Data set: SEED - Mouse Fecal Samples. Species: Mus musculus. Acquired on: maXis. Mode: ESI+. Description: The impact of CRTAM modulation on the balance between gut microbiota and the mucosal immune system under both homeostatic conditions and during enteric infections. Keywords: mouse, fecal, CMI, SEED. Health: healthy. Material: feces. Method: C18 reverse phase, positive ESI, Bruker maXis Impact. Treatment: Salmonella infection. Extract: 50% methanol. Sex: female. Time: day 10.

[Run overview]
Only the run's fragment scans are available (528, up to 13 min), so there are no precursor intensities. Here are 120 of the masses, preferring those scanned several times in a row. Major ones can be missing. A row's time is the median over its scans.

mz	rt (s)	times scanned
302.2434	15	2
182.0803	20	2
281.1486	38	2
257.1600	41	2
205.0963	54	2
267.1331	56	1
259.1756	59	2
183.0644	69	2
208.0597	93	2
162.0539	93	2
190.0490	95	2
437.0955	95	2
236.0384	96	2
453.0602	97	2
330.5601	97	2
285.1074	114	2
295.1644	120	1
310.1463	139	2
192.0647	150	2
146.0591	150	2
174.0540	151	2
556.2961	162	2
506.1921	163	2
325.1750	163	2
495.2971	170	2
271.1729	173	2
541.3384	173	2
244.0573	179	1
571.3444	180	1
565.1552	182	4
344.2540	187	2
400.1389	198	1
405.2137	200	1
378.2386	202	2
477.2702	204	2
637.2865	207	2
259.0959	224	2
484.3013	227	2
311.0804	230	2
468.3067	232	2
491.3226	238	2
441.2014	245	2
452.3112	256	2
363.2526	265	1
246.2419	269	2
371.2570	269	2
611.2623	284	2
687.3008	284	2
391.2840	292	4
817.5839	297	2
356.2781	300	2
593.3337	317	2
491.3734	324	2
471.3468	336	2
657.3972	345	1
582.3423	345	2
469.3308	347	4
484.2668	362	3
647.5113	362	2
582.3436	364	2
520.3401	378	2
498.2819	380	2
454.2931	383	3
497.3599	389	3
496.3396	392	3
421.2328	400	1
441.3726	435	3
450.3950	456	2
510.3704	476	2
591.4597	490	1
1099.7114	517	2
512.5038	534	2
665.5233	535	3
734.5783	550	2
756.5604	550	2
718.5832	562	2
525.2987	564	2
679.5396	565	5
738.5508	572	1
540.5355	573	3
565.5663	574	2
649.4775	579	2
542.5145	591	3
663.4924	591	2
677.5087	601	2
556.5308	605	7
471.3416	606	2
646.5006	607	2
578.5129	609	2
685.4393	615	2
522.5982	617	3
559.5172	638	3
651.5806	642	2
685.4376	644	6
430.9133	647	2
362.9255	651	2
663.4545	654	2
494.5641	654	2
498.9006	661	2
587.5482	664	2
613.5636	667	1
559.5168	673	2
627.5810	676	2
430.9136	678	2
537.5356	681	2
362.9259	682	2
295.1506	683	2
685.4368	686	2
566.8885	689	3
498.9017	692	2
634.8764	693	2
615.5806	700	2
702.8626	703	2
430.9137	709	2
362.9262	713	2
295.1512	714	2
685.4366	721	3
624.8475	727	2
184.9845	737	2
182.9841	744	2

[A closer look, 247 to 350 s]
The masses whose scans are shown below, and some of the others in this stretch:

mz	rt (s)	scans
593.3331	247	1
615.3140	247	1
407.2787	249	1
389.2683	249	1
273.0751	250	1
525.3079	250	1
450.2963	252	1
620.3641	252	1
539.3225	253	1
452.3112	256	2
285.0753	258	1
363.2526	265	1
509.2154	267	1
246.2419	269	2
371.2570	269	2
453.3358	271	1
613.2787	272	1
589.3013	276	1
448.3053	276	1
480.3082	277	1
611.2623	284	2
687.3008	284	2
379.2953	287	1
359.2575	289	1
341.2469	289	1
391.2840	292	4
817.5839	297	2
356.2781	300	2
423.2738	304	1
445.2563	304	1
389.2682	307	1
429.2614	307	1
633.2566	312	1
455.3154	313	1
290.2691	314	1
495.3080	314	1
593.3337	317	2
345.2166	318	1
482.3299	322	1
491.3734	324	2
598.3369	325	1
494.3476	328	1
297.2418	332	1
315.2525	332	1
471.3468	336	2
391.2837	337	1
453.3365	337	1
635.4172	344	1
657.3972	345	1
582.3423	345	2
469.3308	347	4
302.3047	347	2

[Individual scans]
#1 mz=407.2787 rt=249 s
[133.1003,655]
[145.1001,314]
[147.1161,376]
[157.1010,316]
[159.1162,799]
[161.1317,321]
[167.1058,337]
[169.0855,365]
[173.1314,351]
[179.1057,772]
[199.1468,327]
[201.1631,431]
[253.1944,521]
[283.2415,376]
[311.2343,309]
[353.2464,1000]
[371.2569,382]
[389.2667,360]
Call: Likely formula C24H38O5 ([M+H]+, ion C24H39O5+).
Peak assignments: 389.2667 C24H37O4+ (H2O lost); 371.2569 C24H35O3+ (2 H2O lost); 353.2464 C24H33O2+ (3 H2O lost); 311.2343 C22H31O+; 283.2415 C21H31+ (C3H8O5 lost); 201.1631 C15H21+; 199.1468 C15H19+; 179.1057 C11H15O2+; 173.1314 C13H17+; 169.0855 C9H13O3+; 167.1058 C10H15O2+; 161.1317 C12H17+; 159.1162 C12H15+; 157.1010 C12H13+; 147.1161 C11H15+; 145.1001 C11H13+; 133.1003 C10H13+

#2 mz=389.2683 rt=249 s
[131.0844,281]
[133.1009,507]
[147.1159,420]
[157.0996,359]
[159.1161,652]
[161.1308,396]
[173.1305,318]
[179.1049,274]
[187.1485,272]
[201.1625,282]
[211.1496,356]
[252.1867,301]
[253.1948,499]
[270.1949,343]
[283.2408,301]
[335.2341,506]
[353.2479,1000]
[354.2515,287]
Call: Appears at about the same time as scan 1, and together they fit one molecule, C24H38O5, as [M+H]+ there and [M+H-H2O]+ here. So this ion is probably C24H37O4+.
Peak assignments: 335.2341 C24H31O+ (3 H2O lost); 283.2408 C21H31+ (C3H6O4 lost); 270.1949 C19H26O+•; 253.1948 C19H25+ (C5H12O4 lost); 252.1867 C19H24+•; 201.1625 C15H21+ (C9H16O4 lost); 179.1049 C11H15O2+; 173.1305 C13H17+; 161.1308 C12H17+; 159.1161 C12H15+; 157.0996 C12H13+; 147.1159 C11H15+; 133.1009 C10H13+; 131.0844 C10H11+

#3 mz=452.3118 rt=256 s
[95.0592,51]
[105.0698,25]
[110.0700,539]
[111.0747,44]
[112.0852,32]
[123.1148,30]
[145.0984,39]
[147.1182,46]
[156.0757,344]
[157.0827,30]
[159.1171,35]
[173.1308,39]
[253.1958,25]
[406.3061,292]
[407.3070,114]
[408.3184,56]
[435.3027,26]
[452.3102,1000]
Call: Likely formula C24H41N3O5 ([M+H]+, ion C24H42N3O5+). Class: Carboxylic acids and derivatives.
Peak assignments: 452.3102 precursor; 408.3184 C23H42N3O3+ (CO2 lost); 406.3061 C23H40N3O3+ (CH2O2 lost); 173.1308 C13H17+; 156.0757 C6H10N3O2+; 123.1148 C9H15+; 112.0852 C5H10N3+; 110.0700 C5H8N3+; 105.0698 C8H9+; 95.0592 C5H7N2+
Candidates for C24H41N3O5 [M+H]+, with the chance of each: O=C(O)CCCCCCCCCCCCCCCCC(=O)NC(Cc1cnc[nH]1)C(=O)O (in silico) (12%); O=C(CCCCCCCC1OC1CCCCCCCCO)NC(Cc1cnc[nH]1)C(=O)O (in silico) (4%); something else (84%)

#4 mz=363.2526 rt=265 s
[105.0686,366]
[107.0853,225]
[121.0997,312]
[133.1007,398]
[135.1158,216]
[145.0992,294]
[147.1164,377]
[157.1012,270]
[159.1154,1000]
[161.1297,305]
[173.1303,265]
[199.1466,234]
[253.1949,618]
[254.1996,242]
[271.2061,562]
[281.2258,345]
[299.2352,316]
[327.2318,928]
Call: Likely formula C22H34O4 ([M+H]+, ion C22H35O4+). Class: Steroids and steroid derivatives.
Peak assignments: 327.2318 C22H31O2+ (2 H2O lost); 299.2352 C21H31O+ (CH2O2 + H2O lost); 281.2258 C21H29+; 253.1949 C19H25+; 199.1466 C15H19+ (C7H16O4 lost); 173.1303 C13H17+ (C9H18O4 lost); 159.1154 C12H15+; 157.1012 C12H13+; 147.1164 C11H15+; 145.0992 C11H13+; 135.1158 C10H15+; 133.1007 C10H13+; 121.0997 C9H13+; 107.0853 C8H11+; 105.0686 C8H9+
Candidates, with the chance of each: Dinorhyocholic acid, CC(C(=O)O)C1CCC2C3C(O)C(O)C4CC(O)CCC4(C)C3CCC12C as [M+H-H2O]+ (12%); CC1C(=O)OC2CC3C4CCC5CC(O)C(O)CC5(C)C4CCC3(C)C21 as [M+H]+ (9%); CC(C(=O)O)C1CCC2C3CCC4CC(O)CCC4(C)C3C(=O)CC12C as [M+H]+ (8%); Dinoravicholic acid, CC(C(=O)O)C1C(O)CC2C3C(O)CC4CC(O)CCC4(C)C3CCC21C as [M+H-H2O]+ (7%); something else (64%)

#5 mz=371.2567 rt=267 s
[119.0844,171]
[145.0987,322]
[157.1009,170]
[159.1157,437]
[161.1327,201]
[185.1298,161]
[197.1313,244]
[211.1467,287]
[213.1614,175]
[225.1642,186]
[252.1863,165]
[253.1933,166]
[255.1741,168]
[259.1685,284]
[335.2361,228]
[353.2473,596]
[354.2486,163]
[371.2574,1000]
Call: Likely formula C24H38O5 ([M+H-2H2O]+, ion C24H35O3+). Class: Steroids and steroid derivatives.
Peak assignments: 371.2574 precursor; 353.2473 C24H33O2+ (H2O lost); 335.2361 C24H31O+ (2 H2O lost); 259.1685 C17H23O2+ (C7H12O lost); 255.1741 C18H23O+ (C6H12O2 lost); 253.1933 C19H25+ (C5H10O3 lost); 252.1863 C19H24+•; 213.1614 C16H21+ (C8H14O3 lost); 211.1467 C16H19+ (C8H16O3 lost); 197.1313 C15H17+ (C9H18O3 lost); 185.1298 C14H17+ (C10H18O3 lost); 159.1157 C12H15+; 157.1009 C12H13+; 119.0844 C9H11+
Candidates for C24H38O5 [M+H-2H2O]+, with the chance of each: 3beta,7alpha,12alpha-Trihydroxychol-5-en-24-oic Acid, CC(CCC(=O)O)C1CCC2C3C(O)C=C4CC(O)CCC4(C)C3CC(O)C12C (22%); something else (78%)

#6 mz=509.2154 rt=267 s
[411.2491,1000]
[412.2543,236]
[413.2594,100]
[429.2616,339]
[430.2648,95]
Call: Likely formula C24H38O8S ([M+Na]+, ion C24H38NaO8S+). Class: Steroids and steroid derivatives.
Peak assignments: 411.2491 C24H36NaO4+ (H2O4S lost)
Candidates for C24H38O8S [M+Na]+, with the chance of each: CC(CCC(=O)O)C1CCC2C3C(O)CC4CC(OS(=O)(=O)O)CCC4(C)C3CC(=O)C12C (in silico) (13%); CC(CCC(=O)O)C1CCC2C3C(OS(=O)(=O)O)CC4CC(=O)CCC4(C)C3CC(O)C12C (13%); CC(CCC(=O)O)C1CCC2C3C(=O)CC4CC(O)CCC4(C)C3CC(OS(=O)(=O)O)C12C (in silico) (3%); something else (71%)

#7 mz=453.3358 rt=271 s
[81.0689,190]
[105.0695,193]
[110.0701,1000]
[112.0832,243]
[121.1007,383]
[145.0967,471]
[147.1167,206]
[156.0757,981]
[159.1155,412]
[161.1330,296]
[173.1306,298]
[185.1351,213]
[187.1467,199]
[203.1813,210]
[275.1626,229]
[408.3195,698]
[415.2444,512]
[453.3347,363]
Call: Best ion formula, uncertain: C30H45O3+.

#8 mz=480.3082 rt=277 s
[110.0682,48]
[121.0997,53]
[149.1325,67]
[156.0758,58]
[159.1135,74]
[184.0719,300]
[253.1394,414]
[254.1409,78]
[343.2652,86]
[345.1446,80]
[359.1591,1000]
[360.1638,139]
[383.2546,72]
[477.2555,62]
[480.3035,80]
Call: Ion formula C23H47NO7P+; adduct and structure open. A better scan would help confirm this. Much of the strong signal is not assigned to this ion.

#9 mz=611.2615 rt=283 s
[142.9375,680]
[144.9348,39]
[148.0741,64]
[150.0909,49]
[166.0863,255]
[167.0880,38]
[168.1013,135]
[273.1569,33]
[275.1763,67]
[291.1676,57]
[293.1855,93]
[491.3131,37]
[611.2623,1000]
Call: Fragments with one fitting formula: 166.0863 C9H12NO2+, 150.0909 C9H12NO+.

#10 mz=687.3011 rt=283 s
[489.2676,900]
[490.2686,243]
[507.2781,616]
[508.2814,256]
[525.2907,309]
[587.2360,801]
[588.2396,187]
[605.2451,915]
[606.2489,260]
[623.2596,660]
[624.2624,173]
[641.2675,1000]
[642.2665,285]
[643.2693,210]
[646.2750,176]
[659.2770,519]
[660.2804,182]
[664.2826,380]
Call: Unknown.

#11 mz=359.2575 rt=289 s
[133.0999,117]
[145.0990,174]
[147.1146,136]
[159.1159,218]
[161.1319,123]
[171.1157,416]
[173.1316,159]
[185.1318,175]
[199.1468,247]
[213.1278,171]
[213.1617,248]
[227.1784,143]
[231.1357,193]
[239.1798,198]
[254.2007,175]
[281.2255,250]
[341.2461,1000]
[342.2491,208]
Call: Level 2: C23H38O5 | [M+H-2H2O]+ | CC(CC(=O)O)C1CCC2C3C(O)CC4CC(O)CCC4(C)C3CC(O)C12C Regioisomers cannot be ruled out by MS2.
Peak assignments: 341.2461 C23H33O2+ (H2O lost); 281.2255 C21H29+ (C2H6O3 lost); 254.2007 C19H26+•; 231.1357 C15H19O2+ (C8H16O lost); 227.1784 C17H23+ (C6H12O3 lost); 213.1617 C16H21+ (C7H14O3 lost); 199.1468 C15H19+ (C8H16O3 lost); 185.1318 C14H17+ (C9H18O3 lost); 173.1316 C13H17+ (C10H18O3 lost); 171.1157 C13H15+ (C10H20O3 lost); 161.1319 C12H17+ (C11H18O3 lost); 159.1159 C12H15+; 147.1146 C11H15+; 145.0990 C11H13+; 133.0999 C10H13+

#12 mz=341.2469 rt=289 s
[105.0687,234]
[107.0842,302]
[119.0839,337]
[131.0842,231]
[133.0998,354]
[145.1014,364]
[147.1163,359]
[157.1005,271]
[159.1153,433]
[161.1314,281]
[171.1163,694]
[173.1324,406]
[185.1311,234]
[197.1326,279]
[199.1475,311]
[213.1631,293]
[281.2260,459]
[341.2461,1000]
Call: Ion formula C23H33O2+; adduct and structure open.
Peak assignments: 341.2461 precursor; 281.2260 C21H29+ (C2H4O2 lost); 213.1631 C16H21+ (C7H12O2 lost); 199.1475 C15H19+ (C8H14O2 lost); 197.1326 C15H17+ (C8H16O2 lost); 185.1311 C14H17+ (C9H16O2 lost); 173.1324 C13H17+ (C10H16O2 lost); 171.1163 C13H15+ (C10H18O2 lost); 161.1314 C12H17+ (C11H16O2 lost); 159.1153 C12H15+ (C11H18O2 lost); 157.1005 C12H13+ (C11H20O2 lost); 147.1163 C11H15+ (C12H18O2 lost); 145.1014 C11H13+ (C12H20O2 lost); 133.0998 C10H13+; 131.0842 C10H11+; 119.0839 C9H11+; 107.0842 C8H11+; 105.0687 C8H9+

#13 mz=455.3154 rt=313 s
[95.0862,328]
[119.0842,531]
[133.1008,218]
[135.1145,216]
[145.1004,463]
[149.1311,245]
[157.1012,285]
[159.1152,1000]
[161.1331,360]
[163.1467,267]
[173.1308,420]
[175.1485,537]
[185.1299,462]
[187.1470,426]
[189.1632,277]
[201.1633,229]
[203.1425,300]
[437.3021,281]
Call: Ion formula C29H43O4+; adduct and structure open.
Peak assignments: 437.3021 C29H41O3+ (H2O lost); 203.1425 C14H19O+; 201.1633 C15H21+; 189.1632 C14H21+; 187.1470 C14H19+; 185.1299 C14H17+; 173.1308 C13H17+; 163.1467 C12H19+; 159.1152 C12H15+; 157.1012 C12H13+; 149.1311 C11H17+; 145.1004 C11H13+; 133.1008 C10H13+; 119.0842 C9H11+

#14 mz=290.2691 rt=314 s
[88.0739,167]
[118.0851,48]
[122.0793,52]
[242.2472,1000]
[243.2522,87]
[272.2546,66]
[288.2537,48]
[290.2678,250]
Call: Likely formula C16H35NO3 ([M+H]+, ion C16H36NO3+). Class: Organonitrogen compounds.
Peak assignments: 290.2678 precursor; 272.2546 C16H34NO2+ (H2O lost); 242.2472 C15H32NO+ (CH4O2 lost); 122.0793 C4H12NO3+ (C12H24 lost); 118.0851 C5H12NO2+ (C11H24O lost); 88.0739 C4H10NO+
Candidates for C16H35NO3 [M+H]+, with the chance of each: N,N-bis(2-hydroxyethyl)dodecan-1-amine oxide, CCCCCCCCCCCC[N+]([O-])(CCO)CCO (46%); something else (54%)

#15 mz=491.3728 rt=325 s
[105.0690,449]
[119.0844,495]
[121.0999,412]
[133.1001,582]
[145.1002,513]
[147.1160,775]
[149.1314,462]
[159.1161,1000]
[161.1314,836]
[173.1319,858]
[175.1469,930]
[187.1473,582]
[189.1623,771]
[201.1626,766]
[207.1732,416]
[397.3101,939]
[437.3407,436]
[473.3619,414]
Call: Likely formula C30H50O5 ([M+H]+, ion C30H51O5+).
Peak assignments: 473.3619 C30H49O4+ (H2O lost); 437.3407 C30H45O2+ (3 H2O lost); 397.3101 C27H41O2+; 207.1732 C14H23O+; 201.1626 C15H21+; 189.1623 C14H21+; 187.1473 C14H19+; 175.1469 C13H19+; 173.1319 C13H17+; 161.1314 C12H17+; 159.1161 C12H15+; 149.1314 C11H17+; 147.1160 C11H15+; 145.1002 C11H13+; 133.1001 C10H13+; 121.0999 C9H13+; 119.0844 C9H11+; 105.0690 C8H9+

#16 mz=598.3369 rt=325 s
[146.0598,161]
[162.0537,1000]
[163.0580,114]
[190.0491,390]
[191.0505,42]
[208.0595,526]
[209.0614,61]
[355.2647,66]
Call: Ranked ion formulas (unconfirmed): C31H52NO8S+ 0.14.

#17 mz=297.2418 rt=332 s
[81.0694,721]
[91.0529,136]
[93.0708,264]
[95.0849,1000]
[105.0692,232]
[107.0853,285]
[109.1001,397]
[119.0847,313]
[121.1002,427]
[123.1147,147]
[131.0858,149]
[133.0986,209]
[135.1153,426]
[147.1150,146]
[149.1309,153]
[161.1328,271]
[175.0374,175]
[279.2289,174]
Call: Tentatively the lipid FA 18:1;O2 (C18H34O4, [M+H-H2O]+).
Peak assignments: 279.2289 C18H31O2+ (H2O lost); 149.1309 C11H17+ (C7H16O3 lost); 147.1150 C11H15+; 135.1153 C10H15+ (C8H18O3 lost); 131.0858 C10H11+; 121.1002 C9H13+ (C9H20O3 lost); 119.0847 C9H11+; 109.1001 C8H13+ (C10H20O3 lost); 107.0853 C8H11+ (C10H22O3 lost); 105.0692 C8H9+; 95.0849 C7H11+; 91.0529 C7H7+; 81.0694 C6H9+

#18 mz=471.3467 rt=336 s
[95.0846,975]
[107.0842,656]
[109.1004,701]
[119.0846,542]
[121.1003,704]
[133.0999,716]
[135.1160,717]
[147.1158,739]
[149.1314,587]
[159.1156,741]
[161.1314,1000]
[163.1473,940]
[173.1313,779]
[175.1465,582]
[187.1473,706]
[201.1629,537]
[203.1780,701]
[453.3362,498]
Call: Ion formula C30H47O4+; adduct and structure open.
Peak assignments: 453.3362 C30H45O3+ (H2O lost); 203.1780 C15H23+; 201.1629 C15H21+; 187.1473 C14H19+; 175.1465 C13H19+; 173.1313 C13H17+; 163.1473 C12H19+; 161.1314 C12H17+; 159.1156 C12H15+; 149.1314 C11H17+; 147.1158 C11H15+; 135.1160 C10H15+; 133.0999 C10H13+; 121.1003 C9H13+; 119.0846 C9H11+; 109.1004 C8H13+; 107.0842 C8H11+; 95.0846 C7H11+

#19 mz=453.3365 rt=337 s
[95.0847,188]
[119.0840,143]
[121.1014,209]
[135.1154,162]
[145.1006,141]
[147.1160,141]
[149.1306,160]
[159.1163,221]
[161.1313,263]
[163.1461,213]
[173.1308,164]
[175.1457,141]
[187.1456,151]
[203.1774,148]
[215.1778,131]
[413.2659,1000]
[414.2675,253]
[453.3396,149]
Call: Ion formula C30H45O3+; adduct and structure open.
Peak assignments: 215.1778 C16H23+; 203.1774 C15H23+; 187.1456 C14H19+; 175.1457 C13H19+; 173.1308 C13H17+; 163.1461 C12H19+; 161.1313 C12H17+; 159.1163 C12H15+; 149.1306 C11H17+; 147.1160 C11H15+; 145.1006 C11H13+; 135.1154 C10H15+; 121.1014 C9H13+; 119.0840 C9H11+; 95.0847 C7H11+

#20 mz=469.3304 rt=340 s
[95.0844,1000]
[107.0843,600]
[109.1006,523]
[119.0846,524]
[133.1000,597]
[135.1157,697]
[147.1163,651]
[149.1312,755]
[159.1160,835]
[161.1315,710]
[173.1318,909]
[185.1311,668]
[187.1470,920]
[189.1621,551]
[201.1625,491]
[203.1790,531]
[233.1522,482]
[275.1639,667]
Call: Ion formula C30H45O4+; adduct and structure open.
Peak assignments: 275.1639 C17H23O3+ (C13H22O lost); 233.1522 C15H21O2+; 203.1790 C15H23+; 201.1625 C15H21+; 189.1621 C14H21+; 187.1470 C14H19+; 185.1311 C14H17+; 173.1318 C13H17+; 161.1315 C12H17+; 159.1160 C12H15+; 149.1312 C11H17+; 147.1163 C11H15+; 135.1157 C10H15+; 133.1000 C10H13+; 119.0846 C9H11+; 109.1006 C8H13+; 107.0843 C8H11+; 95.0844 C7H11+

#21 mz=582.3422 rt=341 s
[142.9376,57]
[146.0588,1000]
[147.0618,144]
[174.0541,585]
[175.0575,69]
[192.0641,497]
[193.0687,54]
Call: Ion formula C34H48NO7+; adduct and structure open. Class: Steroids and steroid derivatives. A better scan would help confirm this.
Peak assignments: 192.0641 C10H10NO3+; 174.0541 C10H8NO2+; 146.0588 C9H8NO+

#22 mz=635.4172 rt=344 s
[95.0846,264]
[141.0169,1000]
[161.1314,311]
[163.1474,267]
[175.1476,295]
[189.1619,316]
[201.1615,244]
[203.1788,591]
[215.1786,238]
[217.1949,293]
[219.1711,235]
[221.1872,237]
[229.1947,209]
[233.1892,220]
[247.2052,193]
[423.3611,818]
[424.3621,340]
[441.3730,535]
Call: Likely formula C36H58O9 ([M+H]+, ion C36H59O9+).
Peak assignments: 441.3730 C30H49O2+ (C6H10O7 lost); 423.3611 C30H47O+; 247.2052 C17H27O+; 233.1892 C16H25O+; 229.1947 C17H25+; 221.1872 C15H25O+; 219.1711 C15H23O+; 217.1949 C16H25+; 215.1786 C16H23+; 203.1788 C15H23+; 201.1615 C15H21+; 189.1619 C14H21+; 175.1476 C13H19+; 163.1474 C12H19+; 161.1314 C12H17+; 141.0169 C6H5O4+; 95.0846 C7H11+
Candidates for C36H58O9 [M+H]+, with the chance of each: soyasapogenol B 3-O-beta-glucuronide, CC1(C)CC(O)C2(C)CCC3(C)C(=CCC4C5(C)CCC(OC6OC(C(=O)O)C(O)C(O)C6O)C(C)(CO)C5CCC43C)C2C1 (17%); something else (83%)

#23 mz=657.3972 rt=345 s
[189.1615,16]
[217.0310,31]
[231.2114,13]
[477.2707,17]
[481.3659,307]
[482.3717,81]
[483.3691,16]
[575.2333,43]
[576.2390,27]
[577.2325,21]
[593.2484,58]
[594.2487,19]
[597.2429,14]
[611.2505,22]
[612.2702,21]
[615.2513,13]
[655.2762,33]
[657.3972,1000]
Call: Elutes with scan 22, and the two masses fit one molecule, C36H58O9, as [M+H]+ there and [M+Na]+ here. So this ion is probably C36H58NaO9+.
Peak assignments: 657.3972 precursor; 481.3659 C32H49O3+ (C4H9NaO6 lost); 217.0310 C6H10NaO7+
Candidates for C36H58O9 [M+Na]+, with the chance of each: soyasapogenol B 3-O-beta-glucuronide, CC1(C)CC(O)C2(C)CCC3(C)C(=CCC4C5(C)CCC(OC6OC(C(=O)O)C(O)C(O)C6O)C(C)(CO)C5CCC43C)C2C1 (16%); something else (84%)

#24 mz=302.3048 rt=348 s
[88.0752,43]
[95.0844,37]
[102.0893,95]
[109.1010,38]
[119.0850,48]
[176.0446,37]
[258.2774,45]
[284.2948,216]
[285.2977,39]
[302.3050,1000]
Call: Ion formula C18H40NO2+; adduct and structure open.
Peak assignments: 302.3050 precursor; 284.2948 C18H38NO+ (H2O lost); 258.2774 C16H36NO+ (C2H4O lost); 109.1010 C8H13+; 95.0844 C7H11+; 88.0752 C4H10NO+

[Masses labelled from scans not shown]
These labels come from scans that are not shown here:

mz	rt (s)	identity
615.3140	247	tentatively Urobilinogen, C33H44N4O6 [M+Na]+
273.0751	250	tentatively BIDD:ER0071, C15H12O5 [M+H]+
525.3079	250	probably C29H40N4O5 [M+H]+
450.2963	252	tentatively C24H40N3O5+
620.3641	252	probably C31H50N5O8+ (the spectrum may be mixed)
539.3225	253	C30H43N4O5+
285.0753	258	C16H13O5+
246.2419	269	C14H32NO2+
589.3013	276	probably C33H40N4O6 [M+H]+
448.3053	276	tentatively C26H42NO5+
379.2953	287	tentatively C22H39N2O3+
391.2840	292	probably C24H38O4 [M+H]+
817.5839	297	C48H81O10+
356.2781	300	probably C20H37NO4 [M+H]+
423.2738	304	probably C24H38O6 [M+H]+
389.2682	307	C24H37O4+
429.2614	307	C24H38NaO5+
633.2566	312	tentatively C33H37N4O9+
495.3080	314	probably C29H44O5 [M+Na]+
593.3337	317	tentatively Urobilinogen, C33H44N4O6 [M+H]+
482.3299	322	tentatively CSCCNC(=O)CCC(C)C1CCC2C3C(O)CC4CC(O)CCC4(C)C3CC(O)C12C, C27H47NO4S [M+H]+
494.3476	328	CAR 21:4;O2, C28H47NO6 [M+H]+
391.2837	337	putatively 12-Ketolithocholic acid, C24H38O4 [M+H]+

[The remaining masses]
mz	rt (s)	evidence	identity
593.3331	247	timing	probably [M+H]+ of the molecule that gives 615.3140 (tentatively Urobilinogen)
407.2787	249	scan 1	probably C24H38O5 [M+H]+
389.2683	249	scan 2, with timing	probably [M+H-H2O]+ of the molecule that gives 407.2787 (C24H38O5)
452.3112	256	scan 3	probably C24H41N3O5 [M+H]+
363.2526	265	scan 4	probably C22H34O4 [M+H]+
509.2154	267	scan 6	probably C24H38O8S [M+Na]+
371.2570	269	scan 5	probably C24H38O5 [M+H-2H2O]+
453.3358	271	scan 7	tentatively C30H45O3+
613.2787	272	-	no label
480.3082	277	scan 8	probably C23H47NO7P+ (the spectrum may be mixed)
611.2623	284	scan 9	no label
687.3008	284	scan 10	no label
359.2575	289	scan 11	putatively CC(CC(=O)O)C1CCC2C3C(O)CC4CC(O)CCC4(C)C3CC(O)C12C, C23H38O5 [M+H-2H2O]+
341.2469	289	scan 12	C23H33O2+
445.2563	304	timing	probably [M+Na]+ of the molecule that gives 423.2738 (C24H38O6)
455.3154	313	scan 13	C29H43O4+
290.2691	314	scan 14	probably C16H35NO3 [M+H]+
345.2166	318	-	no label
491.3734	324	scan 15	probably C30H50O5 [M+H]+
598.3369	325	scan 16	no label
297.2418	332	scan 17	tentatively FA 18:1;O2, C18H34O4 [M+H-H2O]+
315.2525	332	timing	probably [M+H]+ of the molecule that gives 297.2418 (tentatively FA 18:1;O2)
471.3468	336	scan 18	C30H47O4+
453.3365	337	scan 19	C30H45O3+
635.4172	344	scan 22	probably C36H58O9 [M+H]+
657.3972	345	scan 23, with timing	probably [M+Na]+ of the molecule that gives 635.4172 (C36H58O9)
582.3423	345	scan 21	probably C34H48NO7+
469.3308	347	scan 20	C30H45O4+
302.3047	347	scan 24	C18H40NO2+

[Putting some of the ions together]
- At 247 s, 2 masses probably come from one molecule, tentatively Urobilinogen (C33H44N4O6): 615.3140 [M+Na]+ and 593.3331 [M+H]+.
- At 249 s, 2 masses probably come from one molecule, C24H38O5: 407.2787 [M+H]+ and 389.2683 [M+H-H2O]+.
- At 304 s, 2 masses probably come from one molecule, C24H38O6: 423.2738 [M+H]+ and 445.2563 [M+Na]+.
- At 332 s, 2 masses probably come from one molecule, tentatively FA 18:1;O2 (C18H34O4): 297.2418 [M+H-H2O]+ and 315.2525 [M+H]+.
- At 344 s, 2 masses probably come from one molecule, C36H58O9: 635.4172 [M+H]+ and 657.3972 [M+Na]+.